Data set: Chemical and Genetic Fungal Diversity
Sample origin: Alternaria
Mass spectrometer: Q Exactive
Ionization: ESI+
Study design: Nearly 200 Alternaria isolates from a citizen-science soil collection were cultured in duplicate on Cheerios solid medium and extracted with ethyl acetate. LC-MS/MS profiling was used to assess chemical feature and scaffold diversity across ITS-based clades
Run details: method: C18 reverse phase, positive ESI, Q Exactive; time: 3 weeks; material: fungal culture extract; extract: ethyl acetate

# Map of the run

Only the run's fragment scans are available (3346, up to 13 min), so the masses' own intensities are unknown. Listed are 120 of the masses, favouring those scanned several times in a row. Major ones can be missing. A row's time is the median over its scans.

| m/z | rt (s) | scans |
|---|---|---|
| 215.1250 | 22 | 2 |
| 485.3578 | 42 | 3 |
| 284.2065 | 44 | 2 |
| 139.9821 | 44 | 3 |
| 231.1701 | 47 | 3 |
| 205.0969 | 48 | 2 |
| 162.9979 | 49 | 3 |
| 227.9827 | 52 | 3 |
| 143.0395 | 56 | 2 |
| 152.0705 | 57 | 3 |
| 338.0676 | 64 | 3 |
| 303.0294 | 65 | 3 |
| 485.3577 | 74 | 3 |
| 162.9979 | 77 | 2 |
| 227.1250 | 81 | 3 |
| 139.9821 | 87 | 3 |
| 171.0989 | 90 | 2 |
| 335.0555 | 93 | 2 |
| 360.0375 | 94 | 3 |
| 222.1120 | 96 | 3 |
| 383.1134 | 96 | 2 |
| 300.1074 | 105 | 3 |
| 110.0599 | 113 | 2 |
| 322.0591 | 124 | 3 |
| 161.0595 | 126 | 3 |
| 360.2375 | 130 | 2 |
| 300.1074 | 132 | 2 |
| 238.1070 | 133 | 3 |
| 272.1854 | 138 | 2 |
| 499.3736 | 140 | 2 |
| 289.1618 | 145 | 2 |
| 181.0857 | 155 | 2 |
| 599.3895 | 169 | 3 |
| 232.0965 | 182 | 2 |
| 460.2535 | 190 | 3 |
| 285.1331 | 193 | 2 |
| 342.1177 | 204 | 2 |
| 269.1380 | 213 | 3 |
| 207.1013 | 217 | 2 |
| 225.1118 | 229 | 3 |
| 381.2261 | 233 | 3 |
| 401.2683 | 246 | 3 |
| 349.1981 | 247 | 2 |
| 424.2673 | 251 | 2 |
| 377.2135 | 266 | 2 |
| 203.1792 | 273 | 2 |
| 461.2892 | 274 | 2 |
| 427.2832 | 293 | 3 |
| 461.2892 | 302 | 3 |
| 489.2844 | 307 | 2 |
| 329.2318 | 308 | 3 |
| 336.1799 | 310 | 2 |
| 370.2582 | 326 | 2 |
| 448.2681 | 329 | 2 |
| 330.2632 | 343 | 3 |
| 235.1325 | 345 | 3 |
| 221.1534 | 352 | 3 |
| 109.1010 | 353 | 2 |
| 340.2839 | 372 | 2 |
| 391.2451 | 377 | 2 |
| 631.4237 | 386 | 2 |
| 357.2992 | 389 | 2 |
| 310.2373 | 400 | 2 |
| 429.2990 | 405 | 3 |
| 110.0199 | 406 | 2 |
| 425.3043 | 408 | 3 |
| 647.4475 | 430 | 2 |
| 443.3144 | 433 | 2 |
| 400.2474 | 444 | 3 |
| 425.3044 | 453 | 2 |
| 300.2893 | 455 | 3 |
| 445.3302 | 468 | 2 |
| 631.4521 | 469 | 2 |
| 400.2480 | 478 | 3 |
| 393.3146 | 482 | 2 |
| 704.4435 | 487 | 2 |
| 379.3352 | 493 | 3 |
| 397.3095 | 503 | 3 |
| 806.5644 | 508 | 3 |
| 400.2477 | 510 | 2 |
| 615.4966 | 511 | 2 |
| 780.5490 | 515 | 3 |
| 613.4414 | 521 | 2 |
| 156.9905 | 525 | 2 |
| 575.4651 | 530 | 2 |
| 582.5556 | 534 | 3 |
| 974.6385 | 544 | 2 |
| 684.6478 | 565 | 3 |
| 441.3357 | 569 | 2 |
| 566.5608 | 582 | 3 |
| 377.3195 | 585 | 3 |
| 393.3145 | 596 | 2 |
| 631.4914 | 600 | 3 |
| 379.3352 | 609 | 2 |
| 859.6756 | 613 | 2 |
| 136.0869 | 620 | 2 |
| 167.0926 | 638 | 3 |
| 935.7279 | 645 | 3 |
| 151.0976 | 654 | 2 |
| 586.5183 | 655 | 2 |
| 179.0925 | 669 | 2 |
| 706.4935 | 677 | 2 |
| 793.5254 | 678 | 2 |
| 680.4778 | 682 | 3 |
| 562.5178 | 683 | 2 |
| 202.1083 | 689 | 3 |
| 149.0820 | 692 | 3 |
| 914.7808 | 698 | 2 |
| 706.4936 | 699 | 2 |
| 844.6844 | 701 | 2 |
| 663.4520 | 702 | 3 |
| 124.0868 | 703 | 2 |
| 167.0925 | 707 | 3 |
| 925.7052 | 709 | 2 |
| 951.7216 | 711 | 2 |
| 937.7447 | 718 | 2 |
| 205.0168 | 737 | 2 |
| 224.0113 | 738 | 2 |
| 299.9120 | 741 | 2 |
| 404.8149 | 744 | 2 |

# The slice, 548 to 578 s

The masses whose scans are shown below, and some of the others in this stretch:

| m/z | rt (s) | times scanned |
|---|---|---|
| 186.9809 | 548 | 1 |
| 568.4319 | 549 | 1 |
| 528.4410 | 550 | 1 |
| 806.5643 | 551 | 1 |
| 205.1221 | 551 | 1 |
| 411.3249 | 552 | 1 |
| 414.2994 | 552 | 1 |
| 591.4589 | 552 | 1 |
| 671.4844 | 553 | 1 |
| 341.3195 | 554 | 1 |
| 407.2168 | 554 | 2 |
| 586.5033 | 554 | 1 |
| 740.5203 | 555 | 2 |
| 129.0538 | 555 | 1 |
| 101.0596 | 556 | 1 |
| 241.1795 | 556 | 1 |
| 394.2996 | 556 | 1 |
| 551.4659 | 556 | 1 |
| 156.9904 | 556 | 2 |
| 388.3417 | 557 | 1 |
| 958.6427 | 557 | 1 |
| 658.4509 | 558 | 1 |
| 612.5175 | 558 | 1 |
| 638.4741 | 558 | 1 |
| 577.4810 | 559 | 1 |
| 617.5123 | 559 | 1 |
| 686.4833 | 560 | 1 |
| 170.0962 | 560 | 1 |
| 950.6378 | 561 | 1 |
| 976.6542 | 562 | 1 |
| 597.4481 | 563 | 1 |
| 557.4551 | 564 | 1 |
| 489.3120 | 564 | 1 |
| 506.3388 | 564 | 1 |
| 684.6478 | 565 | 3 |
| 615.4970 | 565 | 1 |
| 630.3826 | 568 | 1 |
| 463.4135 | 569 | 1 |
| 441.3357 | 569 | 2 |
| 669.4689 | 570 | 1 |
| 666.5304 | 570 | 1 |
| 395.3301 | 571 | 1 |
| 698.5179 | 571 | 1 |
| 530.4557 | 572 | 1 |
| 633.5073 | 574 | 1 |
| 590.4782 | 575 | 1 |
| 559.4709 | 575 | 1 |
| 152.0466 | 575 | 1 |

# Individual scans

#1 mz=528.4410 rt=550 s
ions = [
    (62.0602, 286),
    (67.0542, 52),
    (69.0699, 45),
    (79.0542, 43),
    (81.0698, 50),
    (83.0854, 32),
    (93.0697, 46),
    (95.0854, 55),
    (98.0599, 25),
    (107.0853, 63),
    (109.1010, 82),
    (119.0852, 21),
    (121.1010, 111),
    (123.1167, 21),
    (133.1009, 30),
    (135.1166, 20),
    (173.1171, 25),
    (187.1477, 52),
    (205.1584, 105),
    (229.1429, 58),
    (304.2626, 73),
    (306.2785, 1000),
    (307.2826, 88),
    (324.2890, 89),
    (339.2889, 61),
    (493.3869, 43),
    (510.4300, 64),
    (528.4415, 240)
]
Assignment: Formula only (level 4): C34H57NO3, [M+H]+.
Peaks: 62.0602 C2H8NO+ | 67.0542 C5H7+ | 69.0699 C5H9+ | 79.0542 C6H7+ | 81.0698 C6H9+ | 93.0697 C7H9+ | 95.0854 C7H11+ | 107.0853 C8H11+ | 109.1010 C8H13+ | 187.1477 C14H19+ | 205.1584 C14H21O+ | 304.2626 C20H34NO+ | 306.2785 C20H36NO+ | 324.2890 C20H38NO2+ | 339.2889 C21H39O3+ | 510.4300 C34H56NO2+ | 528.4415 C34H58NO3+ (precursor)

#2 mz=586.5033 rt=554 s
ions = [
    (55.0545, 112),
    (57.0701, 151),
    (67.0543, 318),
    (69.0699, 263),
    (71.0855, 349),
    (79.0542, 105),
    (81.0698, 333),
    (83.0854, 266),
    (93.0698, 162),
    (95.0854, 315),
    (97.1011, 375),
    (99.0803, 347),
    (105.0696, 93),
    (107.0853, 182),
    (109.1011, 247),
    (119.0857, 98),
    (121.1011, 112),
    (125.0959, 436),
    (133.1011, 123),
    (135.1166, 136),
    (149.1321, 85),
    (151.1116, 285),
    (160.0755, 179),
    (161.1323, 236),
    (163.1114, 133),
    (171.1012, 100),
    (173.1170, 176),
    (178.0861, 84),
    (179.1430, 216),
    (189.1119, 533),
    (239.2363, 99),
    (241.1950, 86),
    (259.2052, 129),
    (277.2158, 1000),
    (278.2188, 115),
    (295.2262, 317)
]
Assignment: Ion C34H68NO6+, likely [M+NH4]+ of C34H64O6; structure open. Likely class: Fatty Acyls.
Peaks: 55.0545 C4H7+ | 57.0701 C4H9+ | 67.0543 C5H7+ | 69.0699 C5H9+ | 71.0855 C5H11+ | 79.0542 C6H7+ | 81.0698 C6H9+ | 83.0854 C6H11+ | 93.0698 C7H9+ | 95.0854 C7H11+ | 97.1011 C7H13+ | 99.0803 C6H11O+ | 105.0696 C8H9+ | 107.0853 C8H11+ | 109.1011 C8H13+ | 119.0857 C9H11+ | 125.0959 C8H13O+ | 133.1011 C10H13+ | 135.1166 C10H15+ | 149.1321 C11H17+ | 151.1116 C10H15O+ | 160.0755 C10H10NO+ | 161.1323 C12H17+ | 163.1114 C11H15O+ | 171.1012 C9H15O3+ | 173.1170 C9H17O3+ | 178.0861 C10H12NO2+ | 179.1430 C12H19O+ | 189.1119 C9H17O4+ | 239.2363 C16H31O+ | 241.1950 C18H25+ | 259.2052 C18H27O+ | 277.2158 C18H29O2+ | 295.2262 C18H31O3+

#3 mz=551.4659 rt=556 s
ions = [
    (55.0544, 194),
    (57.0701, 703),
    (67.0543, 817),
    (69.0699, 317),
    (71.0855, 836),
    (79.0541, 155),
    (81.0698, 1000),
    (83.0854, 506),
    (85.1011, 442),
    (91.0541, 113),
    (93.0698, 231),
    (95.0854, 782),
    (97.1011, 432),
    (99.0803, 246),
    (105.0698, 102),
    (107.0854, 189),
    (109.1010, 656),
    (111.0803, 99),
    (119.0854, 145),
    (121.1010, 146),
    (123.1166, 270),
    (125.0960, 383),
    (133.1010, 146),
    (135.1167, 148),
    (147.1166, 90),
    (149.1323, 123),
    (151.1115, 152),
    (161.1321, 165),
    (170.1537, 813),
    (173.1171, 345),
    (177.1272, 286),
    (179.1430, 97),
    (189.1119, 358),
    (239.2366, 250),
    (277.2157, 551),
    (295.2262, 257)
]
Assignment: Elutes with scan 2, and the two masses fit one molecule, C34H64O6, as [M+NH4]+ there and [M+H-H2O]+ here. Without that clue: Formula candidates: C34H63O5+, score 0.90. If C34H63O5+: fragments: 295.2262 C18H31O3+, 277.2157 C18H29O2+, 239.2366 C16H31O+, 189.1119 C9H17O4+, 179.1430 C12H19O+, 177.1272 C12H17O+, 173.1171 C9H17O3+, 161.1321 C12H17+, 151.1115 C10H15O+, 149.1323 C11H17+, 147.1166 C11H15+, 135.1167 C10H15+, 133.1010 C10H13+, 125.0960 C8H13O+, 123.1166 C9H15+, 119.0854 C9H11+, 111.0803 C7H11O+, 109.1010 C8H13+, 107.0854 C8H11+, 105.0698 C8H9+, 99.0803 C6H11O+, 97.1011 C7H13+, 95.0854 C7H11+, 93.0698 C7H9+, 91.0541 C7H7+, 85.1011 C6H13+, 83.0854 C6H11+, 81.0698 C6H9+, 79.0541 C6H7+, 71.0855 C5H11+, 69.0699 C5H9+, 67.0543 C5H7+, 57.0701 C4H9+, 55.0544 C4H7+.

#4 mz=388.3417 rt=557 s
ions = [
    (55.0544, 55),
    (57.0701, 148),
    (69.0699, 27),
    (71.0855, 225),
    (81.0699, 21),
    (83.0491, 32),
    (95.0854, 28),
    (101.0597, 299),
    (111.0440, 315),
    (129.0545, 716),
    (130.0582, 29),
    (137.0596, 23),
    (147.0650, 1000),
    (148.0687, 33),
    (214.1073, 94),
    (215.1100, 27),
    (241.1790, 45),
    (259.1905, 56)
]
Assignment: The ion is C22H46NO4+. Likely class: Fatty Acyls.
Peaks: 55.0544 C4H7+ | 57.0701 C4H9+ | 71.0855 C5H11+ | 101.0597 C5H9O2+ | 111.0440 C6H7O2+ | 129.0545 C6H9O3+ | 147.0650 C6H11O4+ | 259.1905 C14H27O4+

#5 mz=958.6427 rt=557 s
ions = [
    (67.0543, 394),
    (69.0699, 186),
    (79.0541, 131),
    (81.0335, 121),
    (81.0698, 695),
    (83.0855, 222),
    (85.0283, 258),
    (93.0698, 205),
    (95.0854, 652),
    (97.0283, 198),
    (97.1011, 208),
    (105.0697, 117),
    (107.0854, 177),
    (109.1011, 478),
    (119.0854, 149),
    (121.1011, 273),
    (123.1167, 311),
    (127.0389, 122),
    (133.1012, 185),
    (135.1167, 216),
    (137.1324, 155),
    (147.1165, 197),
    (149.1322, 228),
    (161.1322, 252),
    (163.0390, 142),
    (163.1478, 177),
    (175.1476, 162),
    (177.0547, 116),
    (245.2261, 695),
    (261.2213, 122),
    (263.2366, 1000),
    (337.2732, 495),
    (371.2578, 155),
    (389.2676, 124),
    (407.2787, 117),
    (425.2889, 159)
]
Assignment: Fragments with one fitting formula: 163.1478 C12H19+, 161.1322 C12H17+, 149.1322 C11H17+, 147.1165 C11H15+, 137.1324 C10H17+, 135.1167 C10H15+, 133.1012 C10H13+, 127.0389 C6H7O3+, 123.1167 C9H15+, 119.0854 C9H11+, 109.1011 C8H13+, 107.0854 C8H11+, 105.0697 C8H9+, 97.1011 C7H13+, 97.0283 C5H5O2+, 95.0854 C7H11+, 93.0698 C7H9+, 85.0283 C4H5O2+, 83.0855 C6H11+, 81.0698 C6H9+, 81.0335 C5H5O+, 79.0541 C6H7+, 69.0699 C5H9+, 67.0543 C5H7+.

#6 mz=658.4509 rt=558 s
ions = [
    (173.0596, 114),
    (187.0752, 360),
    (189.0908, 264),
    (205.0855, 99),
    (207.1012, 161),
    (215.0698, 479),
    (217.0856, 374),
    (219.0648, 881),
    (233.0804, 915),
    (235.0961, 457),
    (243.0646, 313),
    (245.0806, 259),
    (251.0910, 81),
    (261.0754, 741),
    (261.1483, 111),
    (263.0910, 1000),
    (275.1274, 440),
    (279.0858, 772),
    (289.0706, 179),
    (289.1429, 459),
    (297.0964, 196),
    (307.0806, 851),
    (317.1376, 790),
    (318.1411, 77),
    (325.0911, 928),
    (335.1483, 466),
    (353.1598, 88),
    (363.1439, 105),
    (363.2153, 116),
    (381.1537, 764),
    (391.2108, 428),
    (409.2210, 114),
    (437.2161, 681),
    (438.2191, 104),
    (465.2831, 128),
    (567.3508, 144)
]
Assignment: Tentative composition C35H64NO10+.
Peaks: 173.0596 C11H9O2+ | 187.0752 C12H11O2+ | 189.0908 C12H13O2+ | 205.0855 C12H13O3+ | 207.1012 C12H15O3+ | 215.0698 C13H11O3+ | 217.0856 C13H13O3+ | 219.0648 C12H11O4+ | 233.0804 C13H13O4+ | 235.0961 C13H15O4+ | 243.0646 C14H11O4+ | 245.0806 C14H13O4+ | 251.0910 C13H15O5+ | 261.0754 C14H13O5+ | 261.1483 C16H21O3+ | 263.0910 C14H15O5+ | 275.1274 C16H19O4+ | 279.0858 C14H15O6+ | 289.0706 C15H13O6+ | 289.1429 C17H21O4+ | 297.0964 C14H17O7+ | 307.0806 C15H15O7+ | 317.1376 C18H21O5+ | 325.0911 C15H17O8+ | 335.1483 C18H23O6+ | 353.1598 C18H25O7+

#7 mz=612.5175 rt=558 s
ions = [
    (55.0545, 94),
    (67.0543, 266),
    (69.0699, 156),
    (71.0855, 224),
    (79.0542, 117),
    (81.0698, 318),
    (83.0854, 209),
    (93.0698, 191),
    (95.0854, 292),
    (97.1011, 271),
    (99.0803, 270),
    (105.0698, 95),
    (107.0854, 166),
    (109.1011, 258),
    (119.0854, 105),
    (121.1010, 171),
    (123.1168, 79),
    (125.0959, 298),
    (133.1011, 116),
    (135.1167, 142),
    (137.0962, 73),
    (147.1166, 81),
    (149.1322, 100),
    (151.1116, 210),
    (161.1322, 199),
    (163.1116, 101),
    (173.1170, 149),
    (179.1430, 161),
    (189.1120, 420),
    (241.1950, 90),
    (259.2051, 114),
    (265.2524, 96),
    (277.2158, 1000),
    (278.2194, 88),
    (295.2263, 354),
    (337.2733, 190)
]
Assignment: Ion C36H70NO6+, likely [M+NH4]+ of C36H66O6; structure open. This scan alone may not settle the call.
Peaks: 55.0545 C4H7+ | 67.0543 C5H7+ | 69.0699 C5H9+ | 71.0855 C5H11+ | 79.0542 C6H7+ | 81.0698 C6H9+ | 83.0854 C6H11+ | 93.0698 C7H9+ | 95.0854 C7H11+ | 97.1011 C7H13+ | 99.0803 C6H11O+ | 105.0698 C8H9+ | 107.0854 C8H11+ | 109.1011 C8H13+ | 119.0854 C9H11+ | 123.1168 C9H15+ | 125.0959 C8H13O+ | 133.1011 C10H13+ | 135.1167 C10H15+ | 137.0962 C9H13O+ | 147.1166 C11H15+ | 149.1322 C11H17+ | 151.1116 C10H15O+ | 161.1322 C12H17+ | 163.1116 C11H15O+ | 173.1170 C9H17O3+ | 179.1430 C12H19O+ | 189.1120 C9H17O4+ | 241.1950 C18H25+ | 259.2051 C18H27O+ | 265.2524 C18H33O+ | 277.2158 C18H29O2+ | 295.2263 C18H31O3+ | 337.2733 C21H37O3+

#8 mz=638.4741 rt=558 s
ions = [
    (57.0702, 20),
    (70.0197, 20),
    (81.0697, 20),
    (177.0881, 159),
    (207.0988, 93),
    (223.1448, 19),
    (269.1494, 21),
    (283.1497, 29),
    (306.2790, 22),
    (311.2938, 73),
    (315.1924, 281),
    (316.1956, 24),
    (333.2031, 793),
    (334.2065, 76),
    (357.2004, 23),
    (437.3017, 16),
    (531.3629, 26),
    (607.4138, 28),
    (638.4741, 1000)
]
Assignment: Tentative composition C38H65NNaO5+. This ion alone may not settle the call.
Peaks: 177.0881 C9H14NaO2+ | 207.0988 C10H16NaO3+ | 311.2938 C20H39O2+ | 315.1924 C18H28NaO3+ | 333.2031 C18H30NaO4+ | 638.4741 C38H65NNaO5+ (precursor)

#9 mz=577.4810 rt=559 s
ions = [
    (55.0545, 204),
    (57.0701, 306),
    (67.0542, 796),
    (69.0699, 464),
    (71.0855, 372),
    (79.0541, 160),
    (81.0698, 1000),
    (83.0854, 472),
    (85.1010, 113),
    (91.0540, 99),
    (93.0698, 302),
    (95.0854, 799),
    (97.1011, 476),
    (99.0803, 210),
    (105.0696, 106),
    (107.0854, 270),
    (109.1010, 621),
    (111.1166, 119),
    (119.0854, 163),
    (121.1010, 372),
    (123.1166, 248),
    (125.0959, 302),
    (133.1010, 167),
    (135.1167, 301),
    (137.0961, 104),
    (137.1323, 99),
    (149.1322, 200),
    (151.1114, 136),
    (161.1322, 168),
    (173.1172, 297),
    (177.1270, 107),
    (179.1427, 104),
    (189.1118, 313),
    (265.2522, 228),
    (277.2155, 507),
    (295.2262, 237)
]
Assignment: Elutes with scan 7, and together they fit one molecule, C36H66O6, as [M+NH4]+ there and [M+H-H2O]+ here. The ion is then C36H65O5+.
Peaks: 55.0545 C4H7+ | 57.0701 C4H9+ | 67.0542 C5H7+ | 69.0699 C5H9+ | 71.0855 C5H11+ | 79.0541 C6H7+ | 81.0698 C6H9+ | 83.0854 C6H11+ | 85.1010 C6H13+ | 91.0540 C7H7+ | 93.0698 C7H9+ | 95.0854 C7H11+ | 97.1011 C7H13+ | 99.0803 C6H11O+ | 105.0696 C8H9+ | 107.0854 C8H11+ | 109.1010 C8H13+ | 111.1166 C8H15+ | 119.0854 C9H11+ | 123.1166 C9H15+ | 125.0959 C8H13O+ | 133.1010 C10H13+ | 135.1167 C10H15+ | 137.0961 C9H13O+ | 137.1323 C10H17+ | 149.1322 C11H17+ | 151.1114 C10H15O+ | 161.1322 C12H17+ | 173.1172 C9H17O3+ | 177.1270 C12H17O+ | 179.1427 C12H19O+ | 189.1118 C9H17O4+ | 265.2522 C18H33O+ | 277.2155 C18H29O2+ | 295.2262 C18H31O3+

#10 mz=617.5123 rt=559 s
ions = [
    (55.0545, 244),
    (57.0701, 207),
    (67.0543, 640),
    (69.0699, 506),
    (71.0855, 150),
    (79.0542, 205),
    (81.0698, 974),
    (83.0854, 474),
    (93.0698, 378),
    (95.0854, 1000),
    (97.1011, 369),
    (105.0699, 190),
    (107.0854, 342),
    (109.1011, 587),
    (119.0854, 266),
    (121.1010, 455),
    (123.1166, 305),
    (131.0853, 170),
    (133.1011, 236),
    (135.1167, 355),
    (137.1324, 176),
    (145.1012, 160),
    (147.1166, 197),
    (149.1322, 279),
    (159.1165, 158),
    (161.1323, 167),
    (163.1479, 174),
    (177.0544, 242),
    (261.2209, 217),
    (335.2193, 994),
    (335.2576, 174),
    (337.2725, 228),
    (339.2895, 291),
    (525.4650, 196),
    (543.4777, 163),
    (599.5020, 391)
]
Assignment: Tentative composition C39H69O5+.
Peaks: 55.0545 C4H7+ | 57.0701 C4H9+ | 67.0543 C5H7+ | 69.0699 C5H9+ | 71.0855 C5H11+ | 79.0542 C6H7+ | 81.0698 C6H9+ | 83.0854 C6H11+ | 93.0698 C7H9+ | 95.0854 C7H11+ | 97.1011 C7H13+ | 105.0699 C8H9+ | 107.0854 C8H11+ | 109.1011 C8H13+ | 119.0854 C9H11+ | 123.1166 C9H15+ | 131.0853 C10H11+ | 133.1011 C10H13+ | 135.1167 C10H15+ | 137.1324 C10H17+ | 145.1012 C11H13+ | 147.1166 C11H15+ | 149.1322 C11H17+ | 159.1165 C12H15+ | 161.1323 C12H17+ | 163.1479 C12H19+ | 177.0544 C10H9O3+ | 261.2209 C18H29O+ | 335.2576 C21H35O3+ | 337.2725 C21H37O3+ | 339.2895 C21H39O3+ | 525.4650 C36H61O2+ | 543.4777 C36H63O3+ | 599.5020 C39H67O4+

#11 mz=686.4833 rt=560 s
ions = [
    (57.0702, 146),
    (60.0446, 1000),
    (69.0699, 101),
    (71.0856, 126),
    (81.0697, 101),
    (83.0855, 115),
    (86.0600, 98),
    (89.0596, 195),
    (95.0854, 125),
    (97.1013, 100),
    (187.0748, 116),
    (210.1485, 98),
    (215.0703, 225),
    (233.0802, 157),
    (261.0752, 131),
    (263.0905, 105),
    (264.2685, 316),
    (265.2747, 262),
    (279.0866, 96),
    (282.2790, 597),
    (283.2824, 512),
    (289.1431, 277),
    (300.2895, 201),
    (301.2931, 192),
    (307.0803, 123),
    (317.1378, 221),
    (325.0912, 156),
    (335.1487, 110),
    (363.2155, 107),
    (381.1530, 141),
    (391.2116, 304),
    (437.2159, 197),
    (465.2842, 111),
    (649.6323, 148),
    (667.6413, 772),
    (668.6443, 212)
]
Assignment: Fragments with one fitting formula: 97.1013 C7H13+, 95.0854 C7H11+, 89.0596 C4H9O2+, 86.0600 C4H8NO+, 83.0855 C6H11+, 81.0697 C6H9+, 71.0856 C5H11+, 69.0699 C5H9+, 60.0446 C2H6NO+, 57.0702 C4H9+. Often a marker: 89.0596 (polyethylene glycol unit); isomers are possible.

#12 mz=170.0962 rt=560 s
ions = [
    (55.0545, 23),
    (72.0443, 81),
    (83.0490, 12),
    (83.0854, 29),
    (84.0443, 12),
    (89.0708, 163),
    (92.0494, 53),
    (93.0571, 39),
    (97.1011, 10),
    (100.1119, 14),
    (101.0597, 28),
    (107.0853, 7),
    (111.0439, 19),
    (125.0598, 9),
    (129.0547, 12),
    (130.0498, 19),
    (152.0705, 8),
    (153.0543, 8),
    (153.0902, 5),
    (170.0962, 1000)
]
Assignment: The ion is C12H12N+.

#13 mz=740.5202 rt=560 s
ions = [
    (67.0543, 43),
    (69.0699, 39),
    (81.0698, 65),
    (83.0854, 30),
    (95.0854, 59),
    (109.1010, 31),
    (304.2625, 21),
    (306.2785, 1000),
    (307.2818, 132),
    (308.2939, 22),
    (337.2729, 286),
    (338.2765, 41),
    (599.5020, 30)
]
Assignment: Ion C41H75NO8P+, likely [M+H]+ of C41H74NO8P; structure open. Likely class: Glycerophospholipids.
Peaks: 67.0543 C5H7+ | 81.0698 C6H9+ | 95.0854 C7H11+ | 306.2785 C20H36NO+ | 337.2729 C21H37O3+

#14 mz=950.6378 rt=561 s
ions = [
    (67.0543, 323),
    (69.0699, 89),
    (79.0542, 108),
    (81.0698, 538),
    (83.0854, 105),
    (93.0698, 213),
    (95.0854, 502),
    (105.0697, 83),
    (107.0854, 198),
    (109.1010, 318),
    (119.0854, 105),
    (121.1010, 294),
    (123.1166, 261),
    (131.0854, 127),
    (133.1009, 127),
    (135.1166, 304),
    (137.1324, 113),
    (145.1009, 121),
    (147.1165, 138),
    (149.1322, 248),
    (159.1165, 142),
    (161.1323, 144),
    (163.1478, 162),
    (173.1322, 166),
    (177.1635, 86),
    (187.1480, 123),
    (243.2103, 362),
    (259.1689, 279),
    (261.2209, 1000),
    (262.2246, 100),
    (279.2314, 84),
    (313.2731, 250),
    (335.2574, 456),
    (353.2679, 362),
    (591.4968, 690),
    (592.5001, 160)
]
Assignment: Fragments with one fitting formula: 173.1322 C13H17+, 163.1478 C12H19+, 161.1323 C12H17+, 159.1165 C12H15+, 149.1322 C11H17+, 147.1165 C11H15+, 145.1009 C11H13+, 137.1324 C10H17+, 135.1166 C10H15+, 133.1009 C10H13+, 131.0854 C10H11+, 123.1166 C9H15+, 119.0854 C9H11+, 109.1010 C8H13+, 107.0854 C8H11+, 105.0697 C8H9+, 95.0854 C7H11+, 93.0698 C7H9+, 83.0854 C6H11+, 81.0698 C6H9+, 79.0542 C6H7+, 69.0699 C5H9+, 67.0543 C5H7+.

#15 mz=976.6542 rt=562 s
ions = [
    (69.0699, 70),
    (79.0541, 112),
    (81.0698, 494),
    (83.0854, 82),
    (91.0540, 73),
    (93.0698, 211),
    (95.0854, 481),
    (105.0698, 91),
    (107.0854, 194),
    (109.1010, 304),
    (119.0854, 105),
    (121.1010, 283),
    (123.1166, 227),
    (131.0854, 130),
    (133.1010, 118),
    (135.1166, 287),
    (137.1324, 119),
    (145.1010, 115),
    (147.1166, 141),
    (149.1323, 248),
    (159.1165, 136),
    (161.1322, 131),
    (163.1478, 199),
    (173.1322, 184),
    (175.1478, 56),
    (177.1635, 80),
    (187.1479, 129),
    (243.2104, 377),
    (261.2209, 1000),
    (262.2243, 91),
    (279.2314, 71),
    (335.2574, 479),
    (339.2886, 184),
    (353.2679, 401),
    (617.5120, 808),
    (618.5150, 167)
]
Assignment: Fragments with one fitting formula: 173.1322 C13H17+, 163.1478 C12H19+, 161.1322 C12H17+, 159.1165 C12H15+, 149.1323 C11H17+, 147.1166 C11H15+, 145.1010 C11H13+, 137.1324 C10H17+, 135.1166 C10H15+, 133.1010 C10H13+, 131.0854 C10H11+, 123.1166 C9H15+, 119.0854 C9H11+, 109.1010 C8H13+, 107.0854 C8H11+, 105.0698 C8H9+, 95.0854 C7H11+, 93.0698 C7H9+, 91.0540 C7H7+, 83.0854 C6H11+, 81.0698 C6H9+, 79.0541 C6H7+, 69.0699 C5H9+.

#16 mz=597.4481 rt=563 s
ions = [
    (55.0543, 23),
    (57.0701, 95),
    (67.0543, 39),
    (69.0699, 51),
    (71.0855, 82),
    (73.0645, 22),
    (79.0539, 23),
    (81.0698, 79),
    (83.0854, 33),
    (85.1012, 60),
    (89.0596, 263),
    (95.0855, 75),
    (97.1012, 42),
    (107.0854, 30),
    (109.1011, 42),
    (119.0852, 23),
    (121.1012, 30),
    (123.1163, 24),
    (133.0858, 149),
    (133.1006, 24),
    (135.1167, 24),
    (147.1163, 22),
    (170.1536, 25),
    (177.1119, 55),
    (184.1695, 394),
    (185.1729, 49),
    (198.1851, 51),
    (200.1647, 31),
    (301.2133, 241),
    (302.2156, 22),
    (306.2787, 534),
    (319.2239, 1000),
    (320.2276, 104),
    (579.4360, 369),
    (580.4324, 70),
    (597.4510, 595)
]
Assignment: Tentative composition C36H62NaO5+.
Ranked candidates for C36H62O5 [M+Na]+: CCC=CCC=CCC(O)CCCCCCCCC(=O)OC(CC=CCC=CCC)CCCCCCCCC(=O)O, p=9% | CCCCCC1OC1CC=CCCCCCCCC(=O)OC(=O)CCCCCCCC=CCC1OC1CCCCC (in silico), p=7% | CCC=CCCC(O)CC=CCCCCCCCC(=O)OC(CC=CCCCCCCCC(=O)O)CCC=CCC, p=3% | something else, p=81%
Peaks: 57.0701 C4H9+ | 69.0699 C5H9+ | 71.0855 C5H11+ | 81.0698 C6H9+ | 85.1012 C6H13+ | 95.0855 C7H11+ | 97.1012 C7H13+ | 109.1011 C8H13+ | 301.2133 C18H30NaO2+ | 319.2239 C18H32NaO3+ | 579.4360 C36H60NaO4+ | 597.4510 C36H62NaO5+ (precursor)

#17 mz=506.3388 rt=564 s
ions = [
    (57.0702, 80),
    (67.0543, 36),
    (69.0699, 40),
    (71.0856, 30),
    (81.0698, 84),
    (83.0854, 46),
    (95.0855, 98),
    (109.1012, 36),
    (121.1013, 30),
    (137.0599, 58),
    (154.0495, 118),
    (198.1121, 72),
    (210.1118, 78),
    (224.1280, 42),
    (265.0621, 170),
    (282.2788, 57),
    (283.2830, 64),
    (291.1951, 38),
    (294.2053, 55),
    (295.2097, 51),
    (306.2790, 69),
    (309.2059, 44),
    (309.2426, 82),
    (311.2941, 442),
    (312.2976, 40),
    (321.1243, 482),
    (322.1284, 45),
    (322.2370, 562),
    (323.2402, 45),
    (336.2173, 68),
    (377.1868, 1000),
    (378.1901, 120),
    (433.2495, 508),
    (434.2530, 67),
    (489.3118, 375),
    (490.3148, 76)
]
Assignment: Tentative composition C29H49NO4P+.
Peaks: 57.0702 C4H9+ | 81.0698 C6H9+ | 83.0854 C6H11+ | 95.0855 C7H11+ | 265.0621 C13H14O4P+ | 282.2788 C18H36NO+ | 306.2790 C20H36NO+ | 321.1243 C17H22O4P+ | 377.1868 C21H30O4P+ | 433.2495 C25H38O4P+ | 489.3118 C29H46O4P+

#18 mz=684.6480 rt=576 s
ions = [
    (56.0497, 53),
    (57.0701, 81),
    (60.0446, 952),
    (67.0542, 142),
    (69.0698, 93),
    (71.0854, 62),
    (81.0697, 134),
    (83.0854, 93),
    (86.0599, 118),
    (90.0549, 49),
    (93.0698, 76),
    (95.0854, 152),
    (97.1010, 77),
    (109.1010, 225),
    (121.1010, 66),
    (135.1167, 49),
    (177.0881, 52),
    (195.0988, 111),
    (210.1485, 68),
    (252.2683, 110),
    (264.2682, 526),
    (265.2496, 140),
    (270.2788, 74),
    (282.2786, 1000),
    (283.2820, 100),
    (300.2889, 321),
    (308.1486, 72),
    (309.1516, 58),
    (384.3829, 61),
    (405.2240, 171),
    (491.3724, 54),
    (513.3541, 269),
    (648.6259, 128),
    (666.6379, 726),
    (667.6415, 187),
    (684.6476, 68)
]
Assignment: Ion C42H86NO5+, likely [M+H]+ of C42H85NO5; structure open. Likely class: Sphingolipids.
Peaks: 56.0497 C3H6N+ | 57.0701 C4H9+ | 60.0446 C2H6NO+ | 67.0542 C5H7+ | 69.0698 C5H9+ | 71.0854 C5H11+ | 81.0697 C6H9+ | 83.0854 C6H11+ | 86.0599 C4H8NO+ | 90.0549 C3H8NO2+ | 93.0698 C7H9+ | 95.0854 C7H11+ | 97.1010 C7H13+ | 109.1010 C8H13+ | 135.1167 C10H15+ | 210.1485 C12H20NO2+ | 252.2683 C17H34N+ | 264.2682 C18H34N+ | 270.2788 C17H36NO+ | 282.2786 C18H36NO+ | 300.2889 C18H38NO2+ | 384.3829 C24H50NO2+ | 666.6379 C42H84NO4+ | 684.6476 C42H86NO5+ (precursor)

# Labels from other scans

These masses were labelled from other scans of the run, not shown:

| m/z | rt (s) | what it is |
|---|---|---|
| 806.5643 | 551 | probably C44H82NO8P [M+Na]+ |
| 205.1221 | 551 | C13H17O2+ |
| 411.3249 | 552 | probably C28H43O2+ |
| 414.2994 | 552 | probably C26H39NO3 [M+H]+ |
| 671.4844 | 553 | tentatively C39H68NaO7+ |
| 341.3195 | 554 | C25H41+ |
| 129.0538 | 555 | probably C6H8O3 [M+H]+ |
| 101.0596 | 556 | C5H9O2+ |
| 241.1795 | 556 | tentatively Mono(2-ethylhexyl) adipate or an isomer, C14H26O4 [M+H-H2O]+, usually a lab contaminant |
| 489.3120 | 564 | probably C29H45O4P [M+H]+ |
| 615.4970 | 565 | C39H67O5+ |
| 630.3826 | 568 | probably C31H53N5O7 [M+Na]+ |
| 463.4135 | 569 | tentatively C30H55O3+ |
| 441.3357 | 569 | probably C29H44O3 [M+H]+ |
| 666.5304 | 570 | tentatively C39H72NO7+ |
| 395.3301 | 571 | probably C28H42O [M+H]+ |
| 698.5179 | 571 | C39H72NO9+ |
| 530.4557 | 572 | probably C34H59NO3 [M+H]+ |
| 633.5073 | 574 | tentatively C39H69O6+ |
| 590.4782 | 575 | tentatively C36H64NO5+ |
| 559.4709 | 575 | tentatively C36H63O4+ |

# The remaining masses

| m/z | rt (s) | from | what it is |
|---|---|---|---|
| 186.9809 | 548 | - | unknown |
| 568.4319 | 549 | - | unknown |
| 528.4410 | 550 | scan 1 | probably C34H57NO3 [M+H]+ |
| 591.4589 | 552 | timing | probably [M+Na]+ of the molecule that gives 586.5033 (C34H64O6) |
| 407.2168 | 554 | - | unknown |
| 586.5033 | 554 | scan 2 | probably C34H64O6 [M+NH4]+ |
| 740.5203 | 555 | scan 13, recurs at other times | probably C41H74NO8P [M+H]+ (perhaps background, or a peak's tail) |
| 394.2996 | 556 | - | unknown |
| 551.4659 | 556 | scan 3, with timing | probably [M+H-H2O]+ of the molecule that gives 586.5033 (C34H64O6) |
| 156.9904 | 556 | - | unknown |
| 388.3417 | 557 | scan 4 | C22H46NO4+ |
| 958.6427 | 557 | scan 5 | unknown |
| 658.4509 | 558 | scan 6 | tentatively C35H64NO10+ |
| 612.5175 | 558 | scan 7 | probably C36H66O6 [M+NH4]+ |
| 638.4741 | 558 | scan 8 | tentatively C38H65NNaO5+ |
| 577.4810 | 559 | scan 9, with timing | probably [M+H-H2O]+ of the molecule that gives 612.5175 (C36H66O6) |
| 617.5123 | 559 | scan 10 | tentatively C39H69O5+ |
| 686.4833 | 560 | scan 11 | unknown |
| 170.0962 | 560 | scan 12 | probably C12H12N+ |
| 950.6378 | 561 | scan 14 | unknown |
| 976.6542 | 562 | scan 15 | unknown |
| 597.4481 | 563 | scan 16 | tentatively C36H62NaO5+ |
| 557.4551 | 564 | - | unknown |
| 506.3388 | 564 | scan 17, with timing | probably [M+NH4]+ of the molecule that gives 489.3120 (C29H45O4P) |
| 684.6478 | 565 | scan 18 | probably C42H85NO5 [M+H]+ |
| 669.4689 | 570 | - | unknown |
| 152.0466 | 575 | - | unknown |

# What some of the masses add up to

- At 554 s, 3 masses probably come from one molecule, C34H64O6: 586.5033 [M+NH4]+, 591.4589 [M+Na]+ and 551.4659 [M+H-H2O]+.
- At 558 s, 2 masses probably come from one molecule, C36H66O6: 612.5175 [M+NH4]+ and 577.4810 [M+H-H2O]+.
- At 564 s, 2 masses probably come from one molecule, C29H45O4P: 489.3120 [M+H]+ and 506.3388 [M+NH4]+.